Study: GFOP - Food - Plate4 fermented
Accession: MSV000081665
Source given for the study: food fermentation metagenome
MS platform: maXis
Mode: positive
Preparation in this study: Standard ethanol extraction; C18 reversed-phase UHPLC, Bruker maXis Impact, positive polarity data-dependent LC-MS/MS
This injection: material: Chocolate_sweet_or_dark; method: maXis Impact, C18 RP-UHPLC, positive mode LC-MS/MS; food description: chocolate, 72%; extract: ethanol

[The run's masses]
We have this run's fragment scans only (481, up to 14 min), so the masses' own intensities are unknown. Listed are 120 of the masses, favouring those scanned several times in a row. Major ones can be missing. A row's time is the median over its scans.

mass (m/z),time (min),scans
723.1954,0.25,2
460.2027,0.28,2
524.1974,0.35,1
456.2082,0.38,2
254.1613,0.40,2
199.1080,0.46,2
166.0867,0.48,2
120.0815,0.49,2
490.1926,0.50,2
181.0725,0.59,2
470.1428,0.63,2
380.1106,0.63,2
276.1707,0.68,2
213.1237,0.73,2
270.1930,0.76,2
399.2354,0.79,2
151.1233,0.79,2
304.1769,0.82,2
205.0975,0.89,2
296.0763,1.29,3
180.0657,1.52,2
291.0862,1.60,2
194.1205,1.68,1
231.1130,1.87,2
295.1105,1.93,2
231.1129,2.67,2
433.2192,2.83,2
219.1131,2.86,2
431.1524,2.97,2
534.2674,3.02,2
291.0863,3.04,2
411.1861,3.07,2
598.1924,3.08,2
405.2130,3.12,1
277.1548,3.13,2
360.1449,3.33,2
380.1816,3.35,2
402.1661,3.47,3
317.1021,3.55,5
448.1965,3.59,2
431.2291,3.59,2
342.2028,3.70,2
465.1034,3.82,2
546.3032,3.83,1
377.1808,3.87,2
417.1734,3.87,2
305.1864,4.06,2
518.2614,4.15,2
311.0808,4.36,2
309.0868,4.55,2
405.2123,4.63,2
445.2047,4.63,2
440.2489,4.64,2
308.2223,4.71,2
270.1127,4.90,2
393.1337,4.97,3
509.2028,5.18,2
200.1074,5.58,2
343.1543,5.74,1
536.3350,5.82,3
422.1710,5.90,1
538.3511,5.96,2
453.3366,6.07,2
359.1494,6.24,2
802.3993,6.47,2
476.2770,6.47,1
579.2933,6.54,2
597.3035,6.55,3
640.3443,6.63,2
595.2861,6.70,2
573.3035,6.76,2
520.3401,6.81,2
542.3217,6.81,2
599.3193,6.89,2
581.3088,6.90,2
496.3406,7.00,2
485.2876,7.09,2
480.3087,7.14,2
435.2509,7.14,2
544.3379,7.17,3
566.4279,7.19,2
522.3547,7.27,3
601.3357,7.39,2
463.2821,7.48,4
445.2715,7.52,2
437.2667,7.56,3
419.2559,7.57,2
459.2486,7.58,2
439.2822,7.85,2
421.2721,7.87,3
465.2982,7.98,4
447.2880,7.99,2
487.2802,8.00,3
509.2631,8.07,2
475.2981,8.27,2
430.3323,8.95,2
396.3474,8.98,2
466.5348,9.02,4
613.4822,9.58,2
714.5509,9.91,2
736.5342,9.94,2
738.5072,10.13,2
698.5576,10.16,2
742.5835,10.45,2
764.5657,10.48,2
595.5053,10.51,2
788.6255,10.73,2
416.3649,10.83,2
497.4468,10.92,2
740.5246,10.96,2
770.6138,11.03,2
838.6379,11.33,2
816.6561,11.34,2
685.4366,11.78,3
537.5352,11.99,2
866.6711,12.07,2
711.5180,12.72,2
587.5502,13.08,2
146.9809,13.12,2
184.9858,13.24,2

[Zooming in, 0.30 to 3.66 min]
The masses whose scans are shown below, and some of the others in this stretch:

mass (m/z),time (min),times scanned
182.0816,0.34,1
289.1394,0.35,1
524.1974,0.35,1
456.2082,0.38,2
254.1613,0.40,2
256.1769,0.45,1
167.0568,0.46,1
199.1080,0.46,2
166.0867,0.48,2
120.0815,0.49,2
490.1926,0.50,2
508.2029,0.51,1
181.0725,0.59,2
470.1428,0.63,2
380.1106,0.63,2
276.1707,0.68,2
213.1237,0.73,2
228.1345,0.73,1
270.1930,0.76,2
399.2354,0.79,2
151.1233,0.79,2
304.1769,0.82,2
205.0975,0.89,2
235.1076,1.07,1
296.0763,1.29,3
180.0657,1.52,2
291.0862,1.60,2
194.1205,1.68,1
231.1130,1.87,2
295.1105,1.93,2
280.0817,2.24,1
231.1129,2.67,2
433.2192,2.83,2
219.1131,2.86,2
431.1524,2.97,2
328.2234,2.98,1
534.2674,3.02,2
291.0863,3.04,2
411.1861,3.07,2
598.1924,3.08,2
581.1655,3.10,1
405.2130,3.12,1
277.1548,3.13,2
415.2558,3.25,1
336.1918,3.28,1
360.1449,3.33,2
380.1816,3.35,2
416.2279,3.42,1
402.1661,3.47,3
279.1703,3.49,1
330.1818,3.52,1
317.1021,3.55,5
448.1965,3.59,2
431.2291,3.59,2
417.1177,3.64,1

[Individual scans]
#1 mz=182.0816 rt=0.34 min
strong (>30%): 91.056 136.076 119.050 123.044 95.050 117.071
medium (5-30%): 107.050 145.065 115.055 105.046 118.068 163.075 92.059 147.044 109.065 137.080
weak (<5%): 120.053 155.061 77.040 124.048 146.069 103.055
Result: Composition C9H12NO3+; not identified further. This ion alone may not settle the call. (p = 0.97).
Annotated peaks: m/z 91.056 C7H7+; m/z 95.050 C6H7O+; m/z 107.050 C7H7O+; m/z 109.065 C7H9O+; m/z 119.050 C8H7O+; m/z 123.044 C7H7O2+; m/z 147.044 C9H7O2+

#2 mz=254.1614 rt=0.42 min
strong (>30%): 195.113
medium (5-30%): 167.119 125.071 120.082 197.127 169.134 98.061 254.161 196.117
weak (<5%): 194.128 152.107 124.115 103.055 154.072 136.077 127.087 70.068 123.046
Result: Composition C11H20N5O2+; not identified further. (p = 1.00). Likely class: Carboxylic acids and derivatives.
Annotated peaks: m/z 98.061 C5H8NO+; m/z 120.082 C8H10N+; m/z 125.071 C6H9N2O+; m/z 167.119 C9H15N2O+; m/z 169.134 C9H17N2O+; m/z 195.113 C10H15N2O2+; m/z 197.127 C8H15N5O+•; m/z 254.161 C11H20N5O2+ (precursor)

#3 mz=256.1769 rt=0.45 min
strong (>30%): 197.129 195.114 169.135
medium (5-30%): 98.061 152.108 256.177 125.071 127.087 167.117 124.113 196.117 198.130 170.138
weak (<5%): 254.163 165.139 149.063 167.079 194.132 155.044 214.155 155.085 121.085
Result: Ion C11H22N5O2+, likely [M+H]+ of C11H21N5O2; structure open. (p = 0.97). Likely class: Carboxylic acids and derivatives.
Annotated peaks: m/z 98.061 C5H8NO+; m/z 124.113 C8H14N+; m/z 125.071 C6H9N2O+; m/z 127.087 C6H11N2O+; m/z 152.108 C9H14NO+; m/z 167.117 C7H13N5+•; m/z 169.135 C9H17N2O+; m/z 195.114 C10H15N2O2+; m/z 197.129 C10H17N2O2+; m/z 256.177 C11H22N5O2+ (precursor)
Chance of each structure for C11H21N5O2 [M+H]+: CC(C)C1NC(=O)C(CCCNC(=N)N)NC1=O (in silico): 0.17; none of these: 0.83

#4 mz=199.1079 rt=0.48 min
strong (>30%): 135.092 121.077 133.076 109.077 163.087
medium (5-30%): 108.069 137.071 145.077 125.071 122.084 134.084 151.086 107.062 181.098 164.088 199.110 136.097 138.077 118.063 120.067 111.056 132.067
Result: Ion C9H15N2O3+, likely [M+H]+ of C9H14N2O3; structure open. (p = 1.00). Likely class: Diazines.
Annotated peaks: m/z 108.069 C6H8N2+•; m/z 109.077 C6H9N2+; m/z 111.056 C5H7N2O+; m/z 120.067 C4H10NO3+; m/z 121.077 C7H9N2+; m/z 122.084 C7H10N2+•; m/z 125.071 C6H9N2O+; m/z 132.067 C5H10NO3+; m/z 133.076 C8H9N2+; m/z 134.084 C8H10N2+•; m/z 135.092 C8H11N2+; m/z 137.071 C7H9N2O+; m/z 145.077 C9H9N2+; m/z 151.086 C8H11N2O+; m/z 163.087 C9H11N2O+; m/z 181.098 C9H13N2O2+; m/z 199.110 C9H15N2O3+ (precursor)
Chance of each structure for C9H14N2O3 [M+H]+: 2-Methyl-3-(2',3',4'-trihydroxybutyl)pyrazine, Cc1nccnc1CC(O)C(O)CO: 0.36; 4-(6-methylpyrazin-2-yl)butane-1,2,3-triol, Cc1cncc(CC(O)C(O)CO)n1: 0.17; none of these: 0.47

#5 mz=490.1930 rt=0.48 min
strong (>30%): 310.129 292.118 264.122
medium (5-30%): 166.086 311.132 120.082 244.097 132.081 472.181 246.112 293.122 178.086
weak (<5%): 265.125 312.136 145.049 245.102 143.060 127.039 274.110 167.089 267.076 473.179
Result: Ion C21H32NO12+, likely [M+H]+ of C21H31NO12; structure open. (p = 0.99). Likely class: Carboxylic acids and derivatives.
Annotated peaks: m/z 120.082 C8H10N+; m/z 132.081 C9H10N+; m/z 310.129 C15H20NO6+
Chance of each structure for C21H31NO12 [M+H]+: O=C(O)C(Cc1ccccc1)NCC1(O)OCC(O)C(OC2OC(CO)C(O)C(O)C2O)C1O: 0.24; O=C(O)C(Cc1ccccc1)NCC1(O)OC(CO)C(OC2OC(CO)C(O)C(O)C2O)C1O (in silico): 0.06; none of these: 0.70

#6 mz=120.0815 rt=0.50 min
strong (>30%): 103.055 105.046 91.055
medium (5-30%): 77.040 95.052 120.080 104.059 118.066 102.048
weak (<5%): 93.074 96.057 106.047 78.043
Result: Composition C8H10N+; not identified further. May be an in-source fragment. (p = 1.00).
Annotated peaks: m/z 91.055 C7H7+; m/z 103.055 C8H7+; m/z 120.080 C8H10N+ (precursor)

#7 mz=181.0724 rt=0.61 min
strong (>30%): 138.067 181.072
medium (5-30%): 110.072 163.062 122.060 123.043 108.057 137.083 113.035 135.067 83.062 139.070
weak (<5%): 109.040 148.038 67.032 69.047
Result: Putatively Theobromine (C7H8N4O2, [M+H]+): Cn1cnc2c1c(=O)[nH]c(=O)n2C. (Organoheterocyclic compounds / Imidazopyrimidines).
Annotated peaks: m/z 108.057 C5H6N3+; m/z 109.040 C5H5N2O+; m/z 110.072 C5H8N3+; m/z 113.035 C4H5N2O2+; m/z 122.060 C5H6N4+•; m/z 123.043 C5H5N3O+•; m/z 135.067 C6H7N4+; m/z 137.083 C6H9N4+; m/z 138.067 C6H8N3O+; m/z 163.062 C7H7N4O+; m/z 181.072 C7H9N4O2+ (precursor)

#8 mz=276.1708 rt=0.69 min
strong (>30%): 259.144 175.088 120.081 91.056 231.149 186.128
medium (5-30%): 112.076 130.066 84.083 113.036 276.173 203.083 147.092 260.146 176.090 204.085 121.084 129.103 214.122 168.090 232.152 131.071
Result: Composition C15H22N3O2+; not identified further. (p = 1.00). Likely class: Carboxylic acids and derivatives.
Annotated peaks: m/z 91.056 C7H7+; m/z 112.076 C6H10NO+; m/z 120.081 C8H10N+; m/z 129.103 C6H13N2O+; m/z 130.066 C9H8N+; m/z 147.092 C9H11N2+; m/z 175.088 C10H11N2O+; m/z 186.128 C13H16N+; m/z 203.083 C11H11N2O2+; m/z 259.144 C15H19N2O2+; m/z 276.173 C15H22N3O2+ (precursor)
Chance of each structure for C15H21N3O2 [M+H]+: 3-(4-aminobutyl)-6-benzylpiperazine-2,5-dione, NCCCCC1NC(=O)C(Cc2ccccc2)NC1=O: 0.41; none of these: 0.59

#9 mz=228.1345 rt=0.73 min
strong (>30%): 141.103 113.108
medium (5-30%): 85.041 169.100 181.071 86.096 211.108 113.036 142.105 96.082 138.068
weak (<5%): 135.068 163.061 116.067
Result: Ion C10H18N3O3+, likely [M+H]+ of C10H17N3O3; structure open. (p = 0.95). Likely class: Carboxylic acids and derivatives.
Annotated peaks: m/z 86.096 C5H12N+; m/z 96.082 C6H10N+; m/z 113.108 C6H13N2+; m/z 138.068 C6H8N3O+; m/z 141.103 C7H13N2O+; m/z 211.108 C10H15N2O3+
Chance of each structure for C10H17N3O3 [M+H]+: Cordycedipeptide A, CCC(C)C1NC(=O)C(CC(N)=O)NC1=O: 0.38; CC(C)CC1NC(=O)C(CC(N)=O)NC1=O: 0.18; none of these: 0.44

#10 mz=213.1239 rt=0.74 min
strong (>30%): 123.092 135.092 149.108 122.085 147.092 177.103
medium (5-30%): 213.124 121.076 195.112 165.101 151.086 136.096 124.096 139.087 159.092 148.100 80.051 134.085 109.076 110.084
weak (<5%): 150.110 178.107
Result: Composition C10H17N2O3+; not identified further. (p = 1.00). Likely class: Diazines.
Annotated peaks: m/z 109.076 C6H9N2+; m/z 121.076 C7H9N2+; m/z 122.085 C7H10N2+•; m/z 123.092 C7H11N2+; m/z 135.092 C8H11N2+; m/z 139.087 C7H11N2O+; m/z 147.092 C9H11N2+; m/z 149.108 C9H13N2+; m/z 159.092 C10H11N2+; m/z 177.103 C10H13N2O+; m/z 213.124 C10H17N2O3+ (precursor)

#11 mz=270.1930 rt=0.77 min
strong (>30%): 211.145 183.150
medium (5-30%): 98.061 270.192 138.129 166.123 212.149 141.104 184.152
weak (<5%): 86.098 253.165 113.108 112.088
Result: Ion C12H24N5O2+, likely [M+H]+ of C12H23N5O2; structure open. (p = 0.97). Likely class: Carboxylic acids and derivatives.
Annotated peaks: m/z 98.061 C5H8NO+; m/z 138.129 C9H16N+; m/z 141.104 C7H13N2O+; m/z 166.123 C10H16NO+; m/z 183.150 C10H19N2O+; m/z 211.145 C11H19N2O2+; m/z 270.192 C12H24N5O2+ (precursor)
Chance of each structure for C12H23N5O2 [M+H]+: cyclo(L-Leu-Arg), CC(C)CC1NC(=O)C(CCCNC(=N)N)NC1=O: 0.44; CCC(C)C1NC(=O)C(CCCNC(=N)N)NC1=O (in silico): 0.07; none of these: 0.49

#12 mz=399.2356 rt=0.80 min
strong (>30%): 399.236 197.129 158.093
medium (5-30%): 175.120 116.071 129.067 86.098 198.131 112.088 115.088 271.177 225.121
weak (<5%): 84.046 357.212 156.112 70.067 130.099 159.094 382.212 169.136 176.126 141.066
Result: Ion C17H31N6O5+, likely [M+H]+ of C17H30N6O5; structure open. (p = 0.97). Likely class: Polypeptides.
Annotated peaks: m/z 84.046 C4H6NO+; m/z 112.088 C5H10N3+; m/z 115.088 C5H11N2O+; m/z 116.071 C5H10NO2+; m/z 129.067 C5H9N2O2+; m/z 130.099 C5H12N3O+; m/z 158.093 C6H12N3O2+; m/z 175.120 C6H15N4O2+; m/z 197.129 C10H17N2O2+; m/z 225.121 C6H17N4O5+; m/z 271.177 C12H23N4O3+; m/z 382.212 C17H28N5O5+; m/z 399.236 C17H31N6O5+ (precursor)
Chance of each structure for C17H30N6O5 [M+H]+: CC(C)CC(NC(=O)C1CCC(=O)N1)C(=O)NC(CCCN=C(N)N)C(=O)O: 0.45; Pyroglutamylisoleucylarginine, CCC(C)C(NC(=O)C1CCC(=O)N1)C(=O)NC(CCCN=C(N)N)C(=O)O: 0.12; none of these: 0.43

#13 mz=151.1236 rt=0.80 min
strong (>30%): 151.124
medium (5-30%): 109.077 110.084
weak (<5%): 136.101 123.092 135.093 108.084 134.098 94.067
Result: Composition C9H15N2+; not identified further. (p = 0.99).
Annotated peaks: m/z 109.077 C6H9N2+; m/z 123.092 C7H11N2+; m/z 135.093 C8H11N2+; m/z 151.124 C9H15N2+ (precursor)

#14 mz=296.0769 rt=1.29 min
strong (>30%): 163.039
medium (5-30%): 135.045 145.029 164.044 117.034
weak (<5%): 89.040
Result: Composition C13H14NO7+; not identified further. (p = 1.00). Likely class: Carboxylic acids and derivatives.
Annotated peaks: m/z 117.034 C8H5O+; m/z 135.045 C8H7O2+; m/z 145.029 C9H5O2+; m/z 163.039 C9H7O3+

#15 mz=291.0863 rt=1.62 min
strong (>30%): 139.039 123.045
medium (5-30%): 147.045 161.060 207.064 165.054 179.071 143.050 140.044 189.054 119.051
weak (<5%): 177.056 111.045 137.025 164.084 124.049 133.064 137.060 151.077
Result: Putatively epicatechin (C15H14O6, [M+H]+): Oc1cc(O)c2c(c1)OC(c1ccc(O)c(O)c1)C(O)C2 Could also be 3`,4,4`,5,7-Pentahydroxyflavan (Oc1cc(O)c2c(c1)OC(c1ccc(O)c(O)c1)CC2O). Class: Phenylpropanoids and polyketides > Flavonoids.
Annotated peaks: m/z 111.045 C6H7O2+; m/z 123.045 C7H7O2+; m/z 139.039 C7H7O3+; m/z 143.050 C10H7O+; m/z 147.045 C9H7O2+; m/z 161.060 C10H9O2+; m/z 177.056 C10H9O3+; m/z 179.071 C10H11O3+

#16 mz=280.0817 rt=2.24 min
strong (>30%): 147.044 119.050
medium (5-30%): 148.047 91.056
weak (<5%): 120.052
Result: Composition C13H14NO6+; not identified further. (p = 0.99). Likely class: Carboxylic acids and derivatives.
Annotated peaks: m/z 119.050 C8H7O+; m/z 147.044 C9H7O2+

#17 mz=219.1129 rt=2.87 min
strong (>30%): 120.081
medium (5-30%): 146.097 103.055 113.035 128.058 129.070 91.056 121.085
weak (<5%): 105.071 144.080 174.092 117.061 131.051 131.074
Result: Ion C12H15N2O2+, likely [M+H]+ of C12H14N2O2; structure open. (p = 0.99). Likely class: Carboxylic acids and derivatives.
Annotated peaks: m/z 103.055 C8H7+; m/z 105.071 C8H9+; m/z 113.035 C4H5N2O2+; m/z 120.081 C8H10N+; m/z 129.070 C10H9+; m/z 146.097 C10H12N+
Chance of each structure for C12H14N2O2 [M+H]+: Cyclo(L-Phe-Ala), CC1NC(=O)C(Cc2ccccc2)NC1=O: 0.45; none of these: 0.55

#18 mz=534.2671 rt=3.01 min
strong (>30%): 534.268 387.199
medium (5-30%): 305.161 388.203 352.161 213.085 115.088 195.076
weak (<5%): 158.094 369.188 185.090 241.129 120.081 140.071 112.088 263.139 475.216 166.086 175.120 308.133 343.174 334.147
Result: Ion C24H36N7O7+, likely [M+H]+ of C24H35N7O7; structure open. (p = 0.91).
Annotated peaks: m/z 112.088 C5H10N3+; m/z 115.088 C5H11N2O+; m/z 120.081 C8H10N+; m/z 140.071 C7H10NO2+; m/z 158.094 C6H12N3O2+; m/z 175.120 C6H15N4O2+; m/z 195.076 C7H9N5O2+•; m/z 241.129 C9H21O7+; m/z 263.139 C14H19N2O3+; m/z 305.161 C14H25O7+; m/z 308.133 C8H18N7O6+; m/z 343.174 C13H23N6O5+; m/z 387.199 C15H27N6O6+; m/z 534.268 C24H36N7O7+ (precursor)
Chance of each structure for C24H35N7O7 [M+H]+: CC(O)C(NC(=O)C1CCC(=O)N1)C(=O)NC(CCCNC(=N)N)C(=O)NC(Cc1ccccc1)C(=O)O (in silico): 0.17; none of these: 0.83

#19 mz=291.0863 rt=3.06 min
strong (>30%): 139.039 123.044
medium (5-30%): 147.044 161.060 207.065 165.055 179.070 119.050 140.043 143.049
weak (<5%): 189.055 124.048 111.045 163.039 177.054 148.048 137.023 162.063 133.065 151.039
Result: [M+H]+, C15H14O6, Oc1cc(O)c2c(c1)OC(c1ccc(O)c(O)c1)C(O)C2, epicatechin [level 2] Could also be 3`,4,4`,5,7-Pentahydroxyflavan (Oc1cc(O)c2c(c1)OC(c1ccc(O)c(O)c1)CC2O). Compound class: Phenylpropanoids and polyketides / Flavonoids.
Annotated peaks: m/z 111.045 C6H7O2+; m/z 119.050 C8H7O+; m/z 123.044 C7H7O2+; m/z 133.065 C9H9O+; m/z 137.023 C7H5O3+; m/z 139.039 C7H7O3+; m/z 143.049 C10H7O+; m/z 147.044 C9H7O2+; m/z 151.039 C8H7O3+; m/z 161.060 C10H9O2+; m/z 163.039 C9H7O3+; m/z 165.055 C9H9O3+; m/z 179.070 C10H11O3+; m/z 189.055 C11H9O3+

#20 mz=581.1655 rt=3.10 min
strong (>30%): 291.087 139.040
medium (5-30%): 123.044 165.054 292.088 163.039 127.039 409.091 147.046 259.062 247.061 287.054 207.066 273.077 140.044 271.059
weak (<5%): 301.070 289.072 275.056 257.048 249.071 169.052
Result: Elutes with scan 19, and together they fit one molecule, C15H14O6, as [M+H]+ there and [2M+H]+ here. That would make the ion C30H29O12+.
Annotated peaks: m/z 123.044 C7H7O2+; m/z 127.039 C6H7O3+; m/z 139.040 C7H7O3+; m/z 163.039 C9H7O3+; m/z 207.066 C11H11O4+; m/z 247.061 C13H11O5+; m/z 259.062 C14H11O5+; m/z 273.077 C15H13O5+; m/z 275.056 C14H11O6+; m/z 289.072 C15H13O6+; m/z 291.087 C15H15O6+

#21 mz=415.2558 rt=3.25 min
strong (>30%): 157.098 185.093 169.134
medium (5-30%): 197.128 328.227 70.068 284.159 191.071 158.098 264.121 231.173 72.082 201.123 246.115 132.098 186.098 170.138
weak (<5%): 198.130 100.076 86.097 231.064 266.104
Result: Ion C19H35N4O6+, likely [M+H]+ of C19H34N4O6; structure open. (p = 0.99). Likely class: Polypeptides.
Annotated peaks: m/z 72.082 C4H10N+; m/z 86.097 C5H12N+; m/z 100.076 C5H10NO+; m/z 157.098 C7H13N2O2+; m/z 158.098 C11H12N+; m/z 169.134 C9H17N2O+; m/z 185.093 C8H13N2O3+; m/z 191.071 C11H11O3+; m/z 201.123 C9H17N2O3+; m/z 264.121 C9H18N3O6+
Chance of each structure for C19H34N4O6 [M+H]+: CC(C)CC(NC(=O)C(NC(=O)C1CCCN1C(=O)C(N)CO)C(C)C)C(=O)O (in silico): 0.09; CCC(C)C(NC(=O)C(NC(=O)C1CCCN1C(=O)C(N)CO)C(C)C)C(=O)O (in silico): 0.04; none of these: 0.87

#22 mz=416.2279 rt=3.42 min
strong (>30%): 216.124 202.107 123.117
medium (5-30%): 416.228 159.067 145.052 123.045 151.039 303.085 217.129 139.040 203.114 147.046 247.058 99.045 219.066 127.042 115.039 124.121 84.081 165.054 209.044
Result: Ion C20H34NO8+, likely [M+H]+ of C20H33NO8; structure open. (p = 0.93).
Annotated peaks: m/z 84.081 C5H10N+; m/z 99.045 C5H7O2+; m/z 115.039 C5H7O3+; m/z 123.045 C7H7O2+; m/z 123.117 C9H15+; m/z 139.040 C7H7O3+; m/z 145.052 C9H7NO+•; m/z 147.046 C9H7O2+; m/z 151.039 C8H7O3+; m/z 159.067 C7H11O4+; m/z 216.124 C10H18NO4+; m/z 219.066 C12H11O4+; m/z 416.228 C20H34NO8+ (precursor)
Chance of each structure for C20H33NO8 [M+H]+: COC(=O)CCC(=O)OCCN1C(C)(C)CC(OC(=O)CCC(=O)O)CC1(C)C (in silico): 0.17; none of these: 0.83

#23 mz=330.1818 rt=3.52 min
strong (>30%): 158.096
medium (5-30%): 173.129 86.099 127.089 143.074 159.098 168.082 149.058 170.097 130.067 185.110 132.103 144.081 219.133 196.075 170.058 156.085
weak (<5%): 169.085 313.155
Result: Ion C18H24N3O3+, likely [M+H]+ of C18H23N3O3; structure open. (p = 0.98). Likely class: Harmala alkaloids.
Annotated peaks: m/z 130.067 C9H8N+; m/z 132.103 C6H14NO2+; m/z 143.074 C10H9N+•; m/z 144.081 C10H10N+; m/z 149.058 C7H7N3O+•; m/z 158.096 C11H12N+; m/z 168.082 C12H10N+; m/z 170.097 C12H12N+; m/z 173.129 C8H17N2O2+; m/z 313.155 C18H21N2O3+
Chance of each structure for C18H23N3O3 [M+H]+: CC1NC(C(=O)NC(C(=O)O)C(C)C)Cc2c1[nH]c1ccccc21 (in silico): 0.22; none of these: 0.78

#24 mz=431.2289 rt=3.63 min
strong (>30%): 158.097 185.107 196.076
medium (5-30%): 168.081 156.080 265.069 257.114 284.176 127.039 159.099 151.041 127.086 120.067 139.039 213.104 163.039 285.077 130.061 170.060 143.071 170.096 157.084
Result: Ion C22H31N4O5+, likely [M+H]+ of C22H30N4O5; structure open. (p = 0.92).
Annotated peaks: m/z 127.039 C6H7O3+; m/z 130.061 C4H8N3O2+; m/z 139.039 C7H7O3+; m/z 143.071 C7H11O3+; m/z 158.097 C11H12N+; m/z 163.039 C9H7O3+; m/z 168.081 C12H10N+; m/z 185.107 C12H13N2+; m/z 196.076 C13H10NO+; m/z 213.104 C13H13N2O+; m/z 257.114 C11H17N2O5+; m/z 284.176 C17H22N3O+; m/z 285.077 C16H13O5+
Chance of each structure for C22H30N4O5 [M+H]+: CC1NC(C(=O)NC(C(=O)NC(C(=O)O)C(C)O)C(C)C)Cc2c1[nH]c1ccccc21 (in silico): 0.22; none of these: 0.78

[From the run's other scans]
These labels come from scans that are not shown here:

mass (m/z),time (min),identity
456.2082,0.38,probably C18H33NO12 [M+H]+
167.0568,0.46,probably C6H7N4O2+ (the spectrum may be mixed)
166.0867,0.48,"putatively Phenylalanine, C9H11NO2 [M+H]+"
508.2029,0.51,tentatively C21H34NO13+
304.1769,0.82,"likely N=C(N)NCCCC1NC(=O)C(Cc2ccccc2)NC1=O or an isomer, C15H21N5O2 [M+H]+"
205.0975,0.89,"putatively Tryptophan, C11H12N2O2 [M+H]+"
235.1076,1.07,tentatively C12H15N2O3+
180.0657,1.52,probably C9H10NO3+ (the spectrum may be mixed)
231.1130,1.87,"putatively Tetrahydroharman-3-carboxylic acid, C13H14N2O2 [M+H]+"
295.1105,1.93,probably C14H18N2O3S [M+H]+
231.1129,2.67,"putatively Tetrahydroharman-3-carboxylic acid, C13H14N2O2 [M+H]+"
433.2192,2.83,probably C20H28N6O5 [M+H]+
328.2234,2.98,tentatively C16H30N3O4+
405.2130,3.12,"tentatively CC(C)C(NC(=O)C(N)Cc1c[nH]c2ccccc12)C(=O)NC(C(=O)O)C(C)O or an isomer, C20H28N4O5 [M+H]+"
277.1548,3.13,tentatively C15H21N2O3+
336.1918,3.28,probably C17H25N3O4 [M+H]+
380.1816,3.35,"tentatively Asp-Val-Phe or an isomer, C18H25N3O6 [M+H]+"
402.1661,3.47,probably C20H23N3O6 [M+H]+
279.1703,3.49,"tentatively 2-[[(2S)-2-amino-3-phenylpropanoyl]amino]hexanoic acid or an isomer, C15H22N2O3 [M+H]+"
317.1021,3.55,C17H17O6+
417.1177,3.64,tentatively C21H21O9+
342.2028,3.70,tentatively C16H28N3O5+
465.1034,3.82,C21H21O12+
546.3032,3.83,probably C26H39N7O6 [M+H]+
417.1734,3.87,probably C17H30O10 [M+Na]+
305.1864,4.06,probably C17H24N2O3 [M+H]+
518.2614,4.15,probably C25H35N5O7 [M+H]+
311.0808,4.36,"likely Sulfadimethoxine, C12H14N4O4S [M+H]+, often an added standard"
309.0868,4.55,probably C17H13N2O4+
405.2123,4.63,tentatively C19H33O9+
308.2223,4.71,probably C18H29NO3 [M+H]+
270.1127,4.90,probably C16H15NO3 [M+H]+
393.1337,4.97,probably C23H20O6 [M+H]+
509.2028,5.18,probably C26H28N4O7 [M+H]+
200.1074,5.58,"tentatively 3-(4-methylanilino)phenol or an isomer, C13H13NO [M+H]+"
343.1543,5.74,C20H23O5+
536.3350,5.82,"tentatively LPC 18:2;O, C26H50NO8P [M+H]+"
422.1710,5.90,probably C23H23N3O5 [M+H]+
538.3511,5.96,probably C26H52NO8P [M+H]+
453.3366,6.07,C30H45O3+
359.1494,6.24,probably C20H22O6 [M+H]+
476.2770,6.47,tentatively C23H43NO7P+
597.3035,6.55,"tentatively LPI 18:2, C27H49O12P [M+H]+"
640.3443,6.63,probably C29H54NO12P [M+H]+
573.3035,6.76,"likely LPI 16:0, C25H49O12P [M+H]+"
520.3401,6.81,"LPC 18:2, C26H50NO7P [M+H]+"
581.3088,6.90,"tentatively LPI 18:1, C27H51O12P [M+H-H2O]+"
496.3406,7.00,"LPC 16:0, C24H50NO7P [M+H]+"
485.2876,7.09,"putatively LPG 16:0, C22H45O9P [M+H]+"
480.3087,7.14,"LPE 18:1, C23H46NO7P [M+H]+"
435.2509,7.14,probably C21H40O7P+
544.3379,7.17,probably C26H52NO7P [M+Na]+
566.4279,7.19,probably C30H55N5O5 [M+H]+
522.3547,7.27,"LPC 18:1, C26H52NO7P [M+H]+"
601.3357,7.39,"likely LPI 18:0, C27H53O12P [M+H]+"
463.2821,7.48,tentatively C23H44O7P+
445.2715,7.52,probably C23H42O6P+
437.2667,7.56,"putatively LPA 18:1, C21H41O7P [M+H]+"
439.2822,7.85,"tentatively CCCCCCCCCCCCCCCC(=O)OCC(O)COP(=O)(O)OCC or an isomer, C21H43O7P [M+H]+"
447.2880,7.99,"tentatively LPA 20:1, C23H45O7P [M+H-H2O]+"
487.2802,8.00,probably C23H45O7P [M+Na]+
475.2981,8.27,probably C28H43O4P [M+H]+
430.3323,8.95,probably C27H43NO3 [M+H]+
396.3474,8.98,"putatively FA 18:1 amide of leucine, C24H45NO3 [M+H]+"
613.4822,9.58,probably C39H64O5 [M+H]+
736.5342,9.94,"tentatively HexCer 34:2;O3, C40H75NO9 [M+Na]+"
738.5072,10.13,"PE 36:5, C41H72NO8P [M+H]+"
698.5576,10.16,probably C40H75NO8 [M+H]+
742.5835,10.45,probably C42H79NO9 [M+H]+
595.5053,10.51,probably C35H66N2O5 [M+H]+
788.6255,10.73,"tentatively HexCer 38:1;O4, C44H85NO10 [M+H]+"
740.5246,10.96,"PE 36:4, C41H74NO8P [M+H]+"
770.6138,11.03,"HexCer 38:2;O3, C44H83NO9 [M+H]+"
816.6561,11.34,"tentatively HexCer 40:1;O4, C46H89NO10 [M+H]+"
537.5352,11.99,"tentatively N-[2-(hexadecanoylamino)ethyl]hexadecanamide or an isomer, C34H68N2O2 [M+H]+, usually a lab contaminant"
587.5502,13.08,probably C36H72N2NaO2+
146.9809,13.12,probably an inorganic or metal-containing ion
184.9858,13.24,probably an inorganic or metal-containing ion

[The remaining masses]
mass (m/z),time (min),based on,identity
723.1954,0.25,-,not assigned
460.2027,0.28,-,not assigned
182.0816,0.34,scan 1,probably C9H12NO3+
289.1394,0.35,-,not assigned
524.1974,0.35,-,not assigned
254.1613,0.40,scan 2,C11H20N5O2+
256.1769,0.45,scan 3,probably C11H21N5O2 [M+H]+
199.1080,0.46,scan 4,probably C9H14N2O3 [M+H]+
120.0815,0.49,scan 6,C8H10N+
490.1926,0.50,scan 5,probably C21H31NO12 [M+H]+
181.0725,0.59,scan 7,"putatively Theobromine, C7H8N4O2 [M+H]+"
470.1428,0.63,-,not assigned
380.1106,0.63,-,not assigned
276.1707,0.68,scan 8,C15H22N3O2+
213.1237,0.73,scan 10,C10H17N2O3+
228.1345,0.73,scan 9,probably C10H17N3O3 [M+H]+
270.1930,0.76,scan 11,probably C12H23N5O2 [M+H]+
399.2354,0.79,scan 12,probably C17H30N6O5 [M+H]+
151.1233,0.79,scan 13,C9H15N2+
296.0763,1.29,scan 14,C13H14NO7+
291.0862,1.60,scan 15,"putatively epicatechin or an isomer, C15H14O6 [M+H]+"
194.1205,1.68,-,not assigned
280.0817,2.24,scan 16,C13H14NO6+
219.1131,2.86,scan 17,probably C12H14N2O2 [M+H]+
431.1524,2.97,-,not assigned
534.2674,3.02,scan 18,probably C24H35N7O7 [M+H]+
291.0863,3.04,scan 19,"putatively epicatechin or an isomer, C15H14O6 [M+H]+"
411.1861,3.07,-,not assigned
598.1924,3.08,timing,probably [2M+NH4]+ of the molecule that gives 291.0863 (putatively epicatechin or an isomer)
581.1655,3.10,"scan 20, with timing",probably [2M+H]+ of the molecule that gives 291.0863 (putatively epicatechin or an isomer)
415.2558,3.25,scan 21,probably C19H34N4O6 [M+H]+
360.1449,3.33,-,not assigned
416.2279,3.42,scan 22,probably C20H33NO8 [M+H]+
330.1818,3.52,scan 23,probably C18H23N3O3 [M+H]+
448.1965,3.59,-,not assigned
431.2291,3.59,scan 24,probably C22H30N4O5 [M+H]+
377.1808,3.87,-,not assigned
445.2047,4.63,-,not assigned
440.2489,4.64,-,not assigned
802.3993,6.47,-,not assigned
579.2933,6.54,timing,probably [M+H-H2O]+ of the molecule that gives 597.3035 (tentatively LPI 18:2)
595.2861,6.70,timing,probably [M+Na]+ of the molecule that gives 573.3035 (likely LPI 16:0)
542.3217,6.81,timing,probably [M+Na]+ of the molecule that gives 520.3401 (LPC 18:2)
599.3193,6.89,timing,probably [M+H]+ of the molecule that gives 581.3088 (tentatively LPI 18:1)
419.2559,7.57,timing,probably [M+H-H2O]+ of the molecule that gives 437.2667 (putatively LPA 18:1)
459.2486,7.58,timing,probably [M+Na]+ of the molecule that gives 437.2667 (putatively LPA 18:1)
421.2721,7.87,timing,probably [M+H-H2O]+ of the molecule that gives 439.2822 (tentatively CCCCCCCCCCCCCCCC(=O)OCC(O)COP(=O)(O)OCC or an isomer)
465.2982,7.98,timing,probably [M+H]+ of the molecule that gives 447.2880 (tentatively LPA 20:1)
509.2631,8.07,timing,probably [M+2Na-H]+ of the molecule that gives 487.2802 (C23H45O7P)
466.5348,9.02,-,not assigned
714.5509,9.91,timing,probably [M+H]+ of the molecule that gives 736.5342 (tentatively HexCer 34:2;O3)
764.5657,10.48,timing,probably [M+Na]+ of the molecule that gives 742.5835 (C42H79NO9)
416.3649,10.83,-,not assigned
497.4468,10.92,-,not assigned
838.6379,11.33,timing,probably [M+Na]+ of the molecule that gives 816.6561 (tentatively HexCer 40:1;O4)
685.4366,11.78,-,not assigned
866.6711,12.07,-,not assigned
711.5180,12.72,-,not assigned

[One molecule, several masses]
- At 3.04 min, 3 masses probably come from one molecule, putatively epicatechin or an isomer (C15H14O6): 291.0863 [M+H]+, 581.1655 [2M+H]+ and 598.1924 [2M+NH4]+.
- At 6.55 min, 2 masses probably come from one molecule, tentatively LPI 18:2 (C27H49O12P): 597.3035 [M+H]+ and 579.2933 [M+H-H2O]+.
- At 6.76 min, 2 masses probably come from one molecule, likely LPI 16:0 (C25H49O12P): 573.3035 [M+H]+ and 595.2861 [M+Na]+.
- At 6.81 min, 2 masses probably come from one molecule, LPC 18:2 (C26H50NO7P): 520.3401 [M+H]+ and 542.3217 [M+Na]+.
- At 6.90 min, 2 masses probably come from one molecule, tentatively LPI 18:1 (C27H51O12P): 581.3088 [M+H-H2O]+ and 599.3193 [M+H]+.
- At 7.56 min, 3 masses probably come from one molecule, putatively LPA 18:1 (C21H41O7P): 437.2667 [M+H]+, 459.2486 [M+Na]+ and 419.2559 [M+H-H2O]+.
- At 7.85 min, 2 masses probably come from one molecule, tentatively CCCCCCCCCCCCCCCC(=O)OCC(O)COP(=O)(O)OCC or an isomer (C21H43O7P): 439.2822 [M+H]+ and 421.2721 [M+H-H2O]+.
- At 7.99 min, 2 masses probably come from one molecule, tentatively LPA 20:1 (C23H45O7P): 447.2880 [M+H-H2O]+ and 465.2982 [M+H]+.
- At 8.00 min, 2 masses probably come from one molecule, C23H45O7P: 487.2802 [M+Na]+ and 509.2631 [M+2Na-H]+.
- At 9.94 min, 2 masses probably come from one molecule, tentatively HexCer 34:2;O3 (C40H75NO9): 736.5342 [M+Na]+ and 714.5509 [M+H]+.
- At 10.45 min, 2 masses probably come from one molecule, C42H79NO9: 742.5835 [M+H]+ and 764.5657 [M+Na]+.
- At 11.34 min, 2 masses probably come from one molecule, tentatively HexCer 40:1;O4 (C46H89NO10): 816.6561 [M+H]+ and 838.6379 [M+Na]+.